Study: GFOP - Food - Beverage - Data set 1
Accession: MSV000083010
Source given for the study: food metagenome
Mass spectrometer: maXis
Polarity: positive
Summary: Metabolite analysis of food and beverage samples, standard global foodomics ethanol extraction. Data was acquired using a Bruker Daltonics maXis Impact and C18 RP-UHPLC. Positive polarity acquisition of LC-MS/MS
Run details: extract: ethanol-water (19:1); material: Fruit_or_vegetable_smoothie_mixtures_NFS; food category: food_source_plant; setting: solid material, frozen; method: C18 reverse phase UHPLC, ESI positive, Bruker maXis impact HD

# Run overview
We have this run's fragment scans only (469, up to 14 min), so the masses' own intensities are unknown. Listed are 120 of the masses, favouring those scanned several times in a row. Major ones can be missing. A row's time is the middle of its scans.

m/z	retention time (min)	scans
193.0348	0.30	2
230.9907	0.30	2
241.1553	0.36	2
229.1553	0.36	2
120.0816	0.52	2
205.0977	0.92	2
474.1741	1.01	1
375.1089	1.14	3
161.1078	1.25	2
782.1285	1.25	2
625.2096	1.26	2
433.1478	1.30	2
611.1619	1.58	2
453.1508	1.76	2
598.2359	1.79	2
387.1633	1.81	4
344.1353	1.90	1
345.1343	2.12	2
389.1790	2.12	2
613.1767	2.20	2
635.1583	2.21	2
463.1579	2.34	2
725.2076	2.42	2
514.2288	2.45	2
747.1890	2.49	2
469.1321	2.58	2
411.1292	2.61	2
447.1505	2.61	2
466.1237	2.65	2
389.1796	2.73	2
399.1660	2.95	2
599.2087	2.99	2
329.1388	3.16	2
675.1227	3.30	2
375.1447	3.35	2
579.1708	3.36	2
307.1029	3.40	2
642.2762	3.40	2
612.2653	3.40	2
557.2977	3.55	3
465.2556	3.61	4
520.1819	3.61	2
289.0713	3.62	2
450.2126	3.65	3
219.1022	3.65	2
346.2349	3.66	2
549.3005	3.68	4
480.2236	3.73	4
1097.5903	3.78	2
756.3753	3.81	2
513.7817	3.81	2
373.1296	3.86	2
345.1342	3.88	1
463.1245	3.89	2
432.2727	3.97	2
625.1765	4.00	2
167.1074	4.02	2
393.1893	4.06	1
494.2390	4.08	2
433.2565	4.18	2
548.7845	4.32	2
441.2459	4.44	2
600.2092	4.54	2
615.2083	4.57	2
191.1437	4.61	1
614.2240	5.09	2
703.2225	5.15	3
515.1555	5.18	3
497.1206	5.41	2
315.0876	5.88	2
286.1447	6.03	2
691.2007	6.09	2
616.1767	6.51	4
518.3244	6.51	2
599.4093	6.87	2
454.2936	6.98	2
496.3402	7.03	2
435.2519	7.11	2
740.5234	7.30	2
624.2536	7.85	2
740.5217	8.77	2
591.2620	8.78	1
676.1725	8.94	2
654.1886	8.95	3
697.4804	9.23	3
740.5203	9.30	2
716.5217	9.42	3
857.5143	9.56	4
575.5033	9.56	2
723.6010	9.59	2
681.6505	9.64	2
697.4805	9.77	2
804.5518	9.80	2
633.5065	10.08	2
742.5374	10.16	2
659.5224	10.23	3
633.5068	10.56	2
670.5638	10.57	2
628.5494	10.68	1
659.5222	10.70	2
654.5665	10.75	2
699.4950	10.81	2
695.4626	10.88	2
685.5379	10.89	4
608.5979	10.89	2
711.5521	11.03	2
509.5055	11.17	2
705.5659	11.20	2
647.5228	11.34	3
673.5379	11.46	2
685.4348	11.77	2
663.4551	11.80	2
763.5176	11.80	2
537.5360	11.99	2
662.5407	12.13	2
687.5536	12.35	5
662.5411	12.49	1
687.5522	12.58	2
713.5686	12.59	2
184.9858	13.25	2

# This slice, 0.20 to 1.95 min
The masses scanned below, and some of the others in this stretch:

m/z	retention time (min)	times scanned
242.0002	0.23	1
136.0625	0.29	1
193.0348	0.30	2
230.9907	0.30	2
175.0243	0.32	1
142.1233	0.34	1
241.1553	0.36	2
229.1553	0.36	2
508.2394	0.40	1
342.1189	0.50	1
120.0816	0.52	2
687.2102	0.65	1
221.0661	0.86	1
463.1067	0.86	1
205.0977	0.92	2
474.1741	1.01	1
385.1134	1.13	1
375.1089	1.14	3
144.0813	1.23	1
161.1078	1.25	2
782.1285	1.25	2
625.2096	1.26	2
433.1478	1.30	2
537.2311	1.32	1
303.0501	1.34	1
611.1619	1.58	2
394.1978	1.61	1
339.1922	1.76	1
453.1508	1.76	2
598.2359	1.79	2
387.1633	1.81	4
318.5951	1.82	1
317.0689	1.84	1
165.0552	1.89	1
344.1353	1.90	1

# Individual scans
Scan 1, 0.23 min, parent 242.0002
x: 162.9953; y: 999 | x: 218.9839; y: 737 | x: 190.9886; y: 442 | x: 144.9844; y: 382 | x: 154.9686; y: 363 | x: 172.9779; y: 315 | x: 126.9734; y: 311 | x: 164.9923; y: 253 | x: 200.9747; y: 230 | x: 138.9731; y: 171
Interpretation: Reads as inorganic or metal-containing ion. Estimated probability 0.80.

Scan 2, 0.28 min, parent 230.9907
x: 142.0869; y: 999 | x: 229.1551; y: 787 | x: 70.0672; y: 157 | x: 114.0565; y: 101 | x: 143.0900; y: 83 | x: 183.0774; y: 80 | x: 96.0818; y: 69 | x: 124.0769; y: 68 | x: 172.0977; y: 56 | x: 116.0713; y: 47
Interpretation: Ion formula C6H8KO7+; adduct and structure open. This ion alone may not settle the call. Much of the strong signal is not assigned to this ion.

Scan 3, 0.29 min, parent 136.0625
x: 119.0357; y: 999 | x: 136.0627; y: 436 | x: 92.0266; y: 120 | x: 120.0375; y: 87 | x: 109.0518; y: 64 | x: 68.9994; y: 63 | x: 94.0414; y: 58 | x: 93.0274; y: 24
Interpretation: Ion formula C5H6N5+; adduct and structure open. Estimated probability 0.97. Likely class: Imidazopyrimidines. This scan alone may not settle the call.
Peaks:
  136.0627 C5H6N5+ precursor
  119.0357 C5H3N4+ (loss of NH3)
  109.0518 C4H5N4+ (loss of HCN)

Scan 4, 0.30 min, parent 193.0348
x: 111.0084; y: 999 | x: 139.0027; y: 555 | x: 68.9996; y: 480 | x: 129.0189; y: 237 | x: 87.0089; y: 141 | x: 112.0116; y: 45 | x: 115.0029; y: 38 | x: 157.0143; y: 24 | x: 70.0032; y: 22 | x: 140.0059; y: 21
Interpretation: Neutral formula C6H8O7 ([M+H]+); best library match Citric acid, SMILES O=C(O)CC(O)(CC(=O)O)C(=O)O. A positional isomer or stereoisomer could give the same spectrum. Class: Carboxylic acids and derivatives.
Peaks:
  129.0189 C5H5O4+ (loss of CH2O2 + H2O)
  115.0029 C4H3O4+ (loss of C2H6O3)
  111.0084 C5H3O3+
  87.0089 C3H3O3+

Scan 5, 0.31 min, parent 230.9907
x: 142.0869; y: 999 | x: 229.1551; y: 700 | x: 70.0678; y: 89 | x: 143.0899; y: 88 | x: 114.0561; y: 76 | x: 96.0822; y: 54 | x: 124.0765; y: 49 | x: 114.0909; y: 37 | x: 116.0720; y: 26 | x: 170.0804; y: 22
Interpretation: Appears at about the same time as scan 4, and the two masses fit one molecule, C6H8O7, as [M+H]+ there and [M+K]+ here. So this ion is probably C6H8KO7+.

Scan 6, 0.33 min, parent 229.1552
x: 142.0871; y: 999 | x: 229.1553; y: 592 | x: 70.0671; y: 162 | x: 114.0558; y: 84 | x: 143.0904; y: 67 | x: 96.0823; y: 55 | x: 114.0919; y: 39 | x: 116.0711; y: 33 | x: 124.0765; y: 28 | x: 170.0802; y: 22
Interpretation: Tentatively Tmap, CC(C(=O)N1CCCC1C(=O)[O-])[N+](C)(C)C (C11H21N2O3, [M]+). Estimated probability 0.69.
Candidates, with the chance of each:
  Tmap, CC(C(=O)N1CCCC1C(=O)[O-])[N+](C)(C)C as [M]+, p=0.69
  C[N+](C)(C)CCC(=O)N1CCCC1C(=O)O as [M]+ (in silico), p=0.03
  something else, p=0.28
Peaks:
  229.1553 C11H21N2O3+ precursor
  142.0871 C7H12NO2+ (loss of C4H9NO)
  114.0558 C5H8NO2+

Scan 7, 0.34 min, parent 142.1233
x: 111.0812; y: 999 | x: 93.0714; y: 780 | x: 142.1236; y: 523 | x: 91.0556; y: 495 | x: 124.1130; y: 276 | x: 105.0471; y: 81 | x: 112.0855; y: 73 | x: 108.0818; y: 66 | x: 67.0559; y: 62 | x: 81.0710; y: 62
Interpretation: Ion formula C8H16NO+; adduct and structure open. This scan alone may not settle the call.

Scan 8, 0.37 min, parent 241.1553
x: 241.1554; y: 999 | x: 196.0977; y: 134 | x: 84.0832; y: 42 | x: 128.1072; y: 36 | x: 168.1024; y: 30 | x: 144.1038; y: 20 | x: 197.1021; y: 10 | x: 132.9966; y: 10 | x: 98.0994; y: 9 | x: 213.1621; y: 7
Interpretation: Ion formula C12H21N2O3+; adduct and structure open. This scan alone may not settle the call. Estimated probability 0.96.
Peaks:
  241.1554 C12H21N2O3+ precursor
  196.0977 C10H14NO3+ (loss of C2H7N)
  168.1024 C9H14NO2+ (loss of C3H7NO)
  128.1072 C7H14NO+

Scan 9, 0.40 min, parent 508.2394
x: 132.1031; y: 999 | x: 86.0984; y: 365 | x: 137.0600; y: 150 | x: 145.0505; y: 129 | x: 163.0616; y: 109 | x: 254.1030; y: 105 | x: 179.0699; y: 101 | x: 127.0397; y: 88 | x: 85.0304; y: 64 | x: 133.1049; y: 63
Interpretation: Small ions: 132.1031 C6H14NO2+, 127.0397 C6H7O3+.

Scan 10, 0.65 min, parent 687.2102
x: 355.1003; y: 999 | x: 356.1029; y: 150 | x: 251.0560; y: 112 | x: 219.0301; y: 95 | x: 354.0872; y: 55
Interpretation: Candidate ion formulas, none certain: C25H39N2O20+, score 0.15.

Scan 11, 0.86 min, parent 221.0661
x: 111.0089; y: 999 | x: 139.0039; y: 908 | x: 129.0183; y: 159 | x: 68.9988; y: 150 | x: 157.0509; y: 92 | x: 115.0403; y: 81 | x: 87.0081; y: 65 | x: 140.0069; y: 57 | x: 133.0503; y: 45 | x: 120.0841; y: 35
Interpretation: Ion C8H13O7+, likely [M+H]+ of C8H12O7; structure open. Estimated probability 1.00.
Candidates for C8H12O7 [M+H]+, with the chance of each:
  2-(2-ethoxy-2-oxoethyl)-2-hydroxybutanedioic acid, CCOC(=O)CC(O)(CC(=O)O)C(=O)O, p=0.40
  Citronensauredimethylester, COC(=O)CC(O)(CC(=O)OC)C(=O)O, p=0.04
  3-ethoxycarbonyl-3-hydroxypentanedioic acid, CCOC(=O)C(O)(CC(=O)O)CC(=O)O, p=0.03
  something else, p=0.53
Peaks:
  157.0509 C7H9O4+ (loss of CH2O2 + H2O)
  133.0503 C5H9O4+ (loss of C3H4O3)
  129.0183 C5H5O4+ (loss of C3H8O3)
  115.0403 C5H7O3+
  111.0089 C5H3O3+
  87.0081 C3H3O3+

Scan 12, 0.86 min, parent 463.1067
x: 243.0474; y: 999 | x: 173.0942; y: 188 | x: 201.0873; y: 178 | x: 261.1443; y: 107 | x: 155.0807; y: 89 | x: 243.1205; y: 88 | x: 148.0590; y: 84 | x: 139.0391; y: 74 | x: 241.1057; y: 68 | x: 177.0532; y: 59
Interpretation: Comes out with scan 11, and together they fit one molecule, C8H12O7, as [M+H]+ there and [2M+Na]+ here. The ion is then C16H24NaO14+.
Peaks:
  243.1205 C10H20NaO5+
  243.0474 C8H12NaO7+
  241.1057 C10H18NaO5+
  177.0532 C8H10NaO3+
  173.0942 C10H14NaO+
  139.0391 C7H7O3+

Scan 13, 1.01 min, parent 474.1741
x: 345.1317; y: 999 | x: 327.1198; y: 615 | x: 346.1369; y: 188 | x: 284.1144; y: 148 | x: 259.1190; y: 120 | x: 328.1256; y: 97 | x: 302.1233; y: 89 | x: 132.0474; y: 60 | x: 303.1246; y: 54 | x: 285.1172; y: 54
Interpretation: Likely Folinic acid, Nc1nc(=O)c2c([nH]1)NCC(CNc1ccc(C(=O)NC(CCC(=O)O)C(=O)O)cc1)N2C=O (C20H23N7O7, [M+H]+). Estimated probability 0.75. Likely class: Carboxylic acids and derivatives.
Candidates for C20H23N7O7 [M+H]+, with the chance of each:
  Folinic acid, Nc1nc(=O)c2c([nH]1)NCC(CNc1ccc(C(=O)NC(CCC(=O)O)C(=O)O)cc1)N2C=O, p=0.75
  CN1C(=O)c2nc(N)nc(=O)n2CC1CNc1ccc(C(=O)NC(CCC(=O)O)C(=O)O)cc1, p=0.05
  10-Formyltetrahydrofolate, Nc1nc2c(c(=O)[nH]1)NC(CN(C=O)c1ccc(C(=O)NC(CCC(=O)O)C(=O)O)cc1)CN2, p=0.03
  something else, p=0.17
Peaks:
  345.1317 C15H17N6O4+

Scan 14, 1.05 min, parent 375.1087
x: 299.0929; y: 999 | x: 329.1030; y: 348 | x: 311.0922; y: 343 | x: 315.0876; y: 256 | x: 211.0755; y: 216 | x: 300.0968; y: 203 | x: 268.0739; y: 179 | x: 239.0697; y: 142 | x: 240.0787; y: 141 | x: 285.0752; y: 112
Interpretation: Ion C19H19O8+, likely [M+H]+ of C19H18O8; structure open. Estimated probability 0.81.
Candidates for C19H18O8 [M+H]+, with the chance of each:
  COc1cc(C2Oc3c(OC)cc(C(=O)C(=O)O)cc3C2CO)ccc1O (in silico), p=0.16
  something else, p=0.84
Peaks:
  329.1030 C18H17O6+ (loss of CH2O2)
  315.0876 C17H15O6+ (loss of C2H4O2)
  311.0922 C18H15O5+ (loss of CH2O2 + H2O)
  299.0929 C17H15O5+ (loss of C2H4O3)
  268.0739 C16H12O4+•
  240.0787 C15H12O3+•
  211.0755 C14H11O2+

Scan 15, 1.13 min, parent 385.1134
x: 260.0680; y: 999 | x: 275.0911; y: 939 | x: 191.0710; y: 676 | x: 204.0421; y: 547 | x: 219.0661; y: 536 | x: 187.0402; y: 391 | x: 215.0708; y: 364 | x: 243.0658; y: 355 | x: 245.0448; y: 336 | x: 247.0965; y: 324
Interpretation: Ion formula probably C17H21O10+. Estimated probability 0.77.
Peaks:
  275.0911 C15H15O5+
  260.0680 C14H12O5+•
  247.0965 C14H15O4+
  243.0658 C14H11O4+
  219.0661 C12H11O4+
  215.0708 C13H11O3+
  204.0421 C11H8O4+•
  191.0710 C11H11O3+
  187.0402 C11H7O3+

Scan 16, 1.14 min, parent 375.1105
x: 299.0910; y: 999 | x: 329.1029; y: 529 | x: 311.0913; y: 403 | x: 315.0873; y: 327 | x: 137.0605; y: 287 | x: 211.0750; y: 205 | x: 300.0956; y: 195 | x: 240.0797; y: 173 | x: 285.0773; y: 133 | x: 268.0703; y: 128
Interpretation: Ion C19H19O8+, likely [M+H]+ of C19H18O8; structure open. Estimated probability 0.80.
Candidates for C19H18O8 [M+H]+, with the chance of each:
  COc1cc(C2Oc3c(OC)cc(C(=O)C(=O)O)cc3C2CO)ccc1O (in silico), p=0.16
  something else, p=0.84
Peaks:
  329.1029 C18H17O6+ (loss of CH2O2)
  315.0873 C17H15O6+ (loss of C2H4O2)
  311.0913 C18H15O5+ (loss of CH2O2 + H2O)
  285.0773 C16H13O5+ (loss of C3H6O3)
  240.0797 C15H12O3+•
  137.0605 C8H9O2+

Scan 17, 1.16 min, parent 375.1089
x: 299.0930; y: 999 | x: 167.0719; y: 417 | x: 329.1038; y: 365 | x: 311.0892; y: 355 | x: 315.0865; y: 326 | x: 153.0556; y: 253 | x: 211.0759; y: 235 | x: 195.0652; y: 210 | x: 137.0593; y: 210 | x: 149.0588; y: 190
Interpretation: Ion C19H19O8+, likely [M+H]+ of C19H18O8; structure open. Estimated probability 0.78.
Candidates for C19H18O8 [M+H]+, with the chance of each:
  COc1cc(C2Oc3c(OC)cc(C(=O)C(=O)O)cc3C2CO)ccc1O (in silico), p=0.16
  something else, p=0.84
Peaks:
  329.1038 C18H17O6+ (loss of CH2O2)
  315.0865 C17H15O6+ (loss of C2H4O2)
  299.0930 C17H15O5+ (loss of C2H4O3)
  211.0759 C14H11O2+
  195.0652 C10H11O4+
  167.0719 C9H11O3+
  153.0556 C8H9O3+
  137.0593 C8H9O2+

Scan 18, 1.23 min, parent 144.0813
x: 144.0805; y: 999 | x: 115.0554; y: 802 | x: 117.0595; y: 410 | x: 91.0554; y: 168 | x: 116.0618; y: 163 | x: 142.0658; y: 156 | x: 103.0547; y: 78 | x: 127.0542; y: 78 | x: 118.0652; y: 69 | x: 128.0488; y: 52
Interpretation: Ion formula C10H10N+; adduct and structure open. Estimated probability 1.00.
Peaks:
  144.0805 C10H10N+ precursor
  127.0542 C10H7+ (loss of NH3)
  116.0618 C9H8+•
  115.0554 C9H7+ (loss of CH3N)
  103.0547 C8H7+ (loss of C2H3N)
  91.0554 C7H7+ (loss of C3H3N)

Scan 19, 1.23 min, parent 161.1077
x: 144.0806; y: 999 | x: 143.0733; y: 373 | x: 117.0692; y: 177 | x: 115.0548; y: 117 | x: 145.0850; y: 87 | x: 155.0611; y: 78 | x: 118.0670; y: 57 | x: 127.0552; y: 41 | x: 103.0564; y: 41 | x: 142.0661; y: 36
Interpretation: Ion formula C10H13N2+; adduct and structure open. Estimated probability 1.00. Likely class: Indoles and derivatives.
Peaks:
  144.0806 C10H10N+ (loss of NH3)
  143.0733 C10H9N+•
  115.0548 C9H7+ (loss of CH6N2)

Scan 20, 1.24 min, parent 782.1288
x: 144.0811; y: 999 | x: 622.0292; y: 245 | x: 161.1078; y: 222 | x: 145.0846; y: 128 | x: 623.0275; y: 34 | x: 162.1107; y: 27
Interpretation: Small ions: 161.1078 C10H13N2+, 144.0811 C10H10N+.

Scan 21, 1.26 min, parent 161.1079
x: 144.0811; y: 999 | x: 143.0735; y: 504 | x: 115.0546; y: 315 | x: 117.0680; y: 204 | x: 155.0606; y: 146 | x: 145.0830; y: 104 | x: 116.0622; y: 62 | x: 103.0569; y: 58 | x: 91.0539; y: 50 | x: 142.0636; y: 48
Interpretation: Likely Tryptamine, NCCc1c[nH]c2ccccc12 (C10H12N2, [M+H]+). Estimated probability 0.83. Likely class: Indoles and derivatives.
Candidates for C10H12N2 [M+H]+, with the chance of each:
  Tryptamine, NCCc1c[nH]c2ccccc12, p=0.83
  something else, p=0.17
Peaks:
  144.0811 C10H10N+ (loss of NH3)
  143.0735 C10H9N+•
  115.0546 C9H7+ (loss of CH6N2)
  91.0539 C7H7+ (loss of C3H6N2)

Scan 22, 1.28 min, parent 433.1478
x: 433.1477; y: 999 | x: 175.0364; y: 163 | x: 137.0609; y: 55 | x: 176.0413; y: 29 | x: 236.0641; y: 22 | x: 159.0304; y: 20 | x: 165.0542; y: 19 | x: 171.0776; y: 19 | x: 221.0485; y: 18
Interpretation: Small ions: 137.0609 C8H9O2+.

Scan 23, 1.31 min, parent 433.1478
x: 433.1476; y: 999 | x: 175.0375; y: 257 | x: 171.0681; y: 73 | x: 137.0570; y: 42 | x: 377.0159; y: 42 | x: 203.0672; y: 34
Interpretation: Unassigned.

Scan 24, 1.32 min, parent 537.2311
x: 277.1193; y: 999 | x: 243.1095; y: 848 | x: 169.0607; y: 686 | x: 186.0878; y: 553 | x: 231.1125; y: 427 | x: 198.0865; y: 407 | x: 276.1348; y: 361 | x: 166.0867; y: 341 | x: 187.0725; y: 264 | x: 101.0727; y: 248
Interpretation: Ion formula probably C23H33N6O9+. Estimated probability 0.55.
Peaks:
  276.1348 C14H18N3O3+
  231.1125 C11H13N5O+•
  186.0878 C7H12N3O3+
  169.0607 C7H9N2O3+
  166.0867 C9H12NO2+

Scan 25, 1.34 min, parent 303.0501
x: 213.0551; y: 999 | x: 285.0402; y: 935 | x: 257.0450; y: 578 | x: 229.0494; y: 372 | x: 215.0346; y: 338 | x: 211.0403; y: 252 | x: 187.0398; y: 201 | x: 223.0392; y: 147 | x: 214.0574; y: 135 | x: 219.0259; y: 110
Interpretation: Ion formula C15H11O7+; adduct and structure open. Estimated probability 0.99.
Peaks:
  285.0402 C15H9O6+ (loss of H2O)
  257.0450 C14H9O5+ (loss of CH2O2)
  229.0494 C13H9O4+ (loss of C2H2O3)
  215.0346 C12H7O4+ (loss of C3H4O3)
  213.0551 C13H9O3+ (loss of C2H2O4)
  211.0403 C13H7O3+ (loss of C2H4O4)
  187.0398 C11H7O3+

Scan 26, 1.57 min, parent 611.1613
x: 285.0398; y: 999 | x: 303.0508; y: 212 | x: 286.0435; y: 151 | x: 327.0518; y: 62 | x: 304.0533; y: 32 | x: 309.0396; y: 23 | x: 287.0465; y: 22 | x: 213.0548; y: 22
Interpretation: Ion formula C27H31O16+; adduct and structure open. Estimated probability 0.98.
Peaks:
  327.0518 C17H11O7+
  303.0508 C15H11O7+
  285.0398 C15H9O6+

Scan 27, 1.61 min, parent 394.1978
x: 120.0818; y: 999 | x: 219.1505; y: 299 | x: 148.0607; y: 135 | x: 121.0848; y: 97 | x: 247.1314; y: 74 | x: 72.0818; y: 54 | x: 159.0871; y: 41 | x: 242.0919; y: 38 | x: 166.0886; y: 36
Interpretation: Ion C19H28N3O6+, likely [M+H]+ of C19H27N3O6; structure open. Estimated probability 0.96.
Candidates for C19H27N3O6 [M+H]+, with the chance of each:
  Phe-Val-Glu, CC(C)C(NC(=O)C(N)Cc1ccccc1)C(=O)NC(CCC(=O)O)C(=O)O, p=0.23
  Val-Phe-Glu, CC(C)C(N)C(=O)NC(Cc1ccccc1)C(=O)NC(CCC(=O)O)C(=O)O, p=0.05
  something else, p=0.72
Peaks:
  219.1505 C13H19N2O+
  148.0607 C5H10NO4+
  120.0818 C8H10N+
  72.0818 C4H10N+

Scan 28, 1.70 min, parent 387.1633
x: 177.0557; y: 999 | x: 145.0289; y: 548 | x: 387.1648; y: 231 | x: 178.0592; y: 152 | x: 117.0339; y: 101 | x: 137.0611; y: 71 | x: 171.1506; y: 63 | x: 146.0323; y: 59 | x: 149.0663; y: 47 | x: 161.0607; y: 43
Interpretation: Small ions: 171.1506 C9H19N2O+, 137.0611 C8H9O2+. Candidate ion formulas, none certain: C14H23N6O7+, score 0.10.

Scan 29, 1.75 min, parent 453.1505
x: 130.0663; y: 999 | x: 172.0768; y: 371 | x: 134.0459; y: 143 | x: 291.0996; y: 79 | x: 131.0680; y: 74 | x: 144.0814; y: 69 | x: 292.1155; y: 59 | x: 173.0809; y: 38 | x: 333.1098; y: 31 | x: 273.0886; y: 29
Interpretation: Ion C20H25N2O10+, likely [M+H]+ of C20H24N2O10; structure open. Estimated probability 1.00. Likely class: Nucleoside and nucleotide analogues.
Candidates for C20H24N2O10 [M+H]+, with the chance of each:
  O=C(O)CC(NC(=O)Cc1cn(C2OC(CO)C(O)C(O)C2O)c2ccccc12)C(=O)O (in silico), p=0.16
  something else, p=0.84
Peaks:
  291.0996 C14H15N2O5+
  172.0768 C11H10NO+
  144.0814 C10H10N+
  134.0459 C4H8NO4+
  130.0663 C9H8N+

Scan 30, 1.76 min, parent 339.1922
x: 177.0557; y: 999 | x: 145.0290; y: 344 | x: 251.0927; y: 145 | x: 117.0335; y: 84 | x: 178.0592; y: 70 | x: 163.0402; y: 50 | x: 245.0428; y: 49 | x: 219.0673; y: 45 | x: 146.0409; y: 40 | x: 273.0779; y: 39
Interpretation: Ion formula probably C17H27N2O5+. Estimated probability 0.62.
Peaks:
  251.0927 C13H15O5+ (loss of C4H12N2)
  177.0557 C10H9O3+
  163.0402 C9H7O3+
  145.0290 C9H5O2+
  117.0335 C8H5O+

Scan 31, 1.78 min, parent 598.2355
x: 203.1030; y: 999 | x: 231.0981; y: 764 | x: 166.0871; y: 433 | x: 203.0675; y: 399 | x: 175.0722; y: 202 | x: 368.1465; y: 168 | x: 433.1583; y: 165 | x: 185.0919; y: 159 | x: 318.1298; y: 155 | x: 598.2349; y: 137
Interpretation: No annotation.

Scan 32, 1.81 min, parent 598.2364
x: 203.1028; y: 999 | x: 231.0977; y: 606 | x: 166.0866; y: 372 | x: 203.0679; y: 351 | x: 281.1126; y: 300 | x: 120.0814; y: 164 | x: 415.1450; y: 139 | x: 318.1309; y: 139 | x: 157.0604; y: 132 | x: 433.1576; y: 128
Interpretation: Small ions: 120.0814 C8H10N+. Often a marker: 120.0814 (phenylalanine immonium); isomers are possible.

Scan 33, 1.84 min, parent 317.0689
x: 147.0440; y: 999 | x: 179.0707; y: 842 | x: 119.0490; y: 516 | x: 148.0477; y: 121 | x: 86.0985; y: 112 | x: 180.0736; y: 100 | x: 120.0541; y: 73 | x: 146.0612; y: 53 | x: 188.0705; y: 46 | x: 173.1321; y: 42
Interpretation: Ion formula probably C16H13O7+. Estimated probability 0.72.
Peaks:
  147.0440 C9H7O2+
  119.0490 C8H7O+

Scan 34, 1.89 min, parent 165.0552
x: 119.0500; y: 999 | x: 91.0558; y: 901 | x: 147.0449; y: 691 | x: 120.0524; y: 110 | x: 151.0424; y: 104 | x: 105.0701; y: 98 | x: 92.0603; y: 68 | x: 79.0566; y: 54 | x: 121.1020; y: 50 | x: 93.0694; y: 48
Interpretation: Ion formula C9H9O3+; adduct and structure open. This ion alone may not settle the call. Estimated probability 0.95.
Peaks:
  147.0449 C9H7O2+ (loss of H2O)
  119.0500 C8H7O+ (loss of CH2O2)
  93.0694 C7H9+ (loss of C2O3)

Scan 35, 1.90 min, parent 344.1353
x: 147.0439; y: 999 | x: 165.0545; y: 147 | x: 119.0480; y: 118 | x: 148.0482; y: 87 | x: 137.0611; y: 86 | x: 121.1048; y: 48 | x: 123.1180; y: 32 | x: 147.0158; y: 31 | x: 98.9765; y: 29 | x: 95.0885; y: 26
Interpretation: [M+NH4]+ of C15H18O8; a weak lead is Coumaroyl Hexoside, O=C(C=Cc1ccc(O)cc1)OC1OC(CO)C(O)C(O)C1O or something close to it. Estimated probability 0.55. Likely class: Cinnamic acids and derivatives.
Peaks:
  165.0545 C9H9O3+
  147.0439 C9H7O2+
  137.0611 C8H9O2+

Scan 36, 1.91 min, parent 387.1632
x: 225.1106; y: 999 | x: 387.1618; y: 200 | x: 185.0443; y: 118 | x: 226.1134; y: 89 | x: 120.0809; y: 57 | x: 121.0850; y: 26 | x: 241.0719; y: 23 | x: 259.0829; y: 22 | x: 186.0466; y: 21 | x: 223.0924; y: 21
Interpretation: Ion C16H28NaO9+, likely [M+Na]+ of C16H28O9; structure open. Estimated probability 0.97.
Peaks:
  387.1618 C16H28NaO9+ precursor
  225.1106 C10H18NaO4+
  185.0443 C8H9O5+

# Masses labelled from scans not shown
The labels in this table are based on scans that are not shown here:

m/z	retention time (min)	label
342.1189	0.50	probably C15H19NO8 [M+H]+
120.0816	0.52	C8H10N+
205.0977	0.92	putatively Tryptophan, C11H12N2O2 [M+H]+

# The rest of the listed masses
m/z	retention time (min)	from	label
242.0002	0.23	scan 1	probably an inorganic or metal-containing ion
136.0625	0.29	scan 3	probably C5H6N5+
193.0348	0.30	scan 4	putatively Citric acid, C6H8O7 [M+H]+
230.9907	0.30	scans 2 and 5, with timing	probably [M+K]+ of the molecule that gives 193.0348 (putatively Citric acid)
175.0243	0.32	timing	probably [M+H-H2O]+ of the molecule that gives 193.0348 (putatively Citric acid)
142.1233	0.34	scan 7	probably C8H16NO+
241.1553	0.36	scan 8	probably C12H21N2O3+
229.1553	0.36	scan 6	tentatively Tmap, C11H21N2O3 [M]+
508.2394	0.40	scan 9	unknown
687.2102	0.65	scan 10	unknown
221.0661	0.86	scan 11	probably C8H12O7 [M+H]+
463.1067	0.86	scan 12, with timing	probably [2M+Na]+ of the molecule that gives 221.0661 (C8H12O7)
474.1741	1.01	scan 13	likely Folinic acid, C20H23N7O7 [M+H]+
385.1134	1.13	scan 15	tentatively C17H21O10+
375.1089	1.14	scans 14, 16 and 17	probably C19H18O8 [M+H]+
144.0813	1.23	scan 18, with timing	probably [M+H-NH3]+ of the molecule that gives 161.1078 (likely Tryptamine)
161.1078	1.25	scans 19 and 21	likely Tryptamine, C10H12N2 [M+H]+
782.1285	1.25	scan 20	unknown
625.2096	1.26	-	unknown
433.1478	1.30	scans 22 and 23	unknown
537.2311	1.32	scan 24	tentatively C23H33N6O9+
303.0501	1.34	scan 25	C15H11O7+
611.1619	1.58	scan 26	C27H31O16+
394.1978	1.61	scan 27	probably C19H27N3O6 [M+H]+
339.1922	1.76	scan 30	tentatively C17H27N2O5+
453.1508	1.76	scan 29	probably C20H24N2O10 [M+H]+
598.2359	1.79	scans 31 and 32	unknown
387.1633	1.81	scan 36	probably C16H28O9 [M+Na]+
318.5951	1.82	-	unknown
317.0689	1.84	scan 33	tentatively C16H13O7+
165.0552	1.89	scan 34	probably C9H9O3+
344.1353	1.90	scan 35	tentatively Coumaroyl Hexoside or an isomer, C15H18O8 [M+NH4]+

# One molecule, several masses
- At 0.30 min, 3 masses probably come from one molecule, putatively Citric acid (C6H8O7): 193.0348 [M+H]+, 230.9907 [M+K]+ and 175.0243 [M+H-H2O]+.
- At 0.86 min, 2 masses probably come from one molecule, C8H12O7: 221.0661 [M+H]+ and 463.1067 [2M+Na]+.
- At 1.25 min, 2 masses probably come from one molecule, likely Tryptamine (C10H12N2): 161.1078 [M+H]+ and 144.0813 [M+H-NH3]+.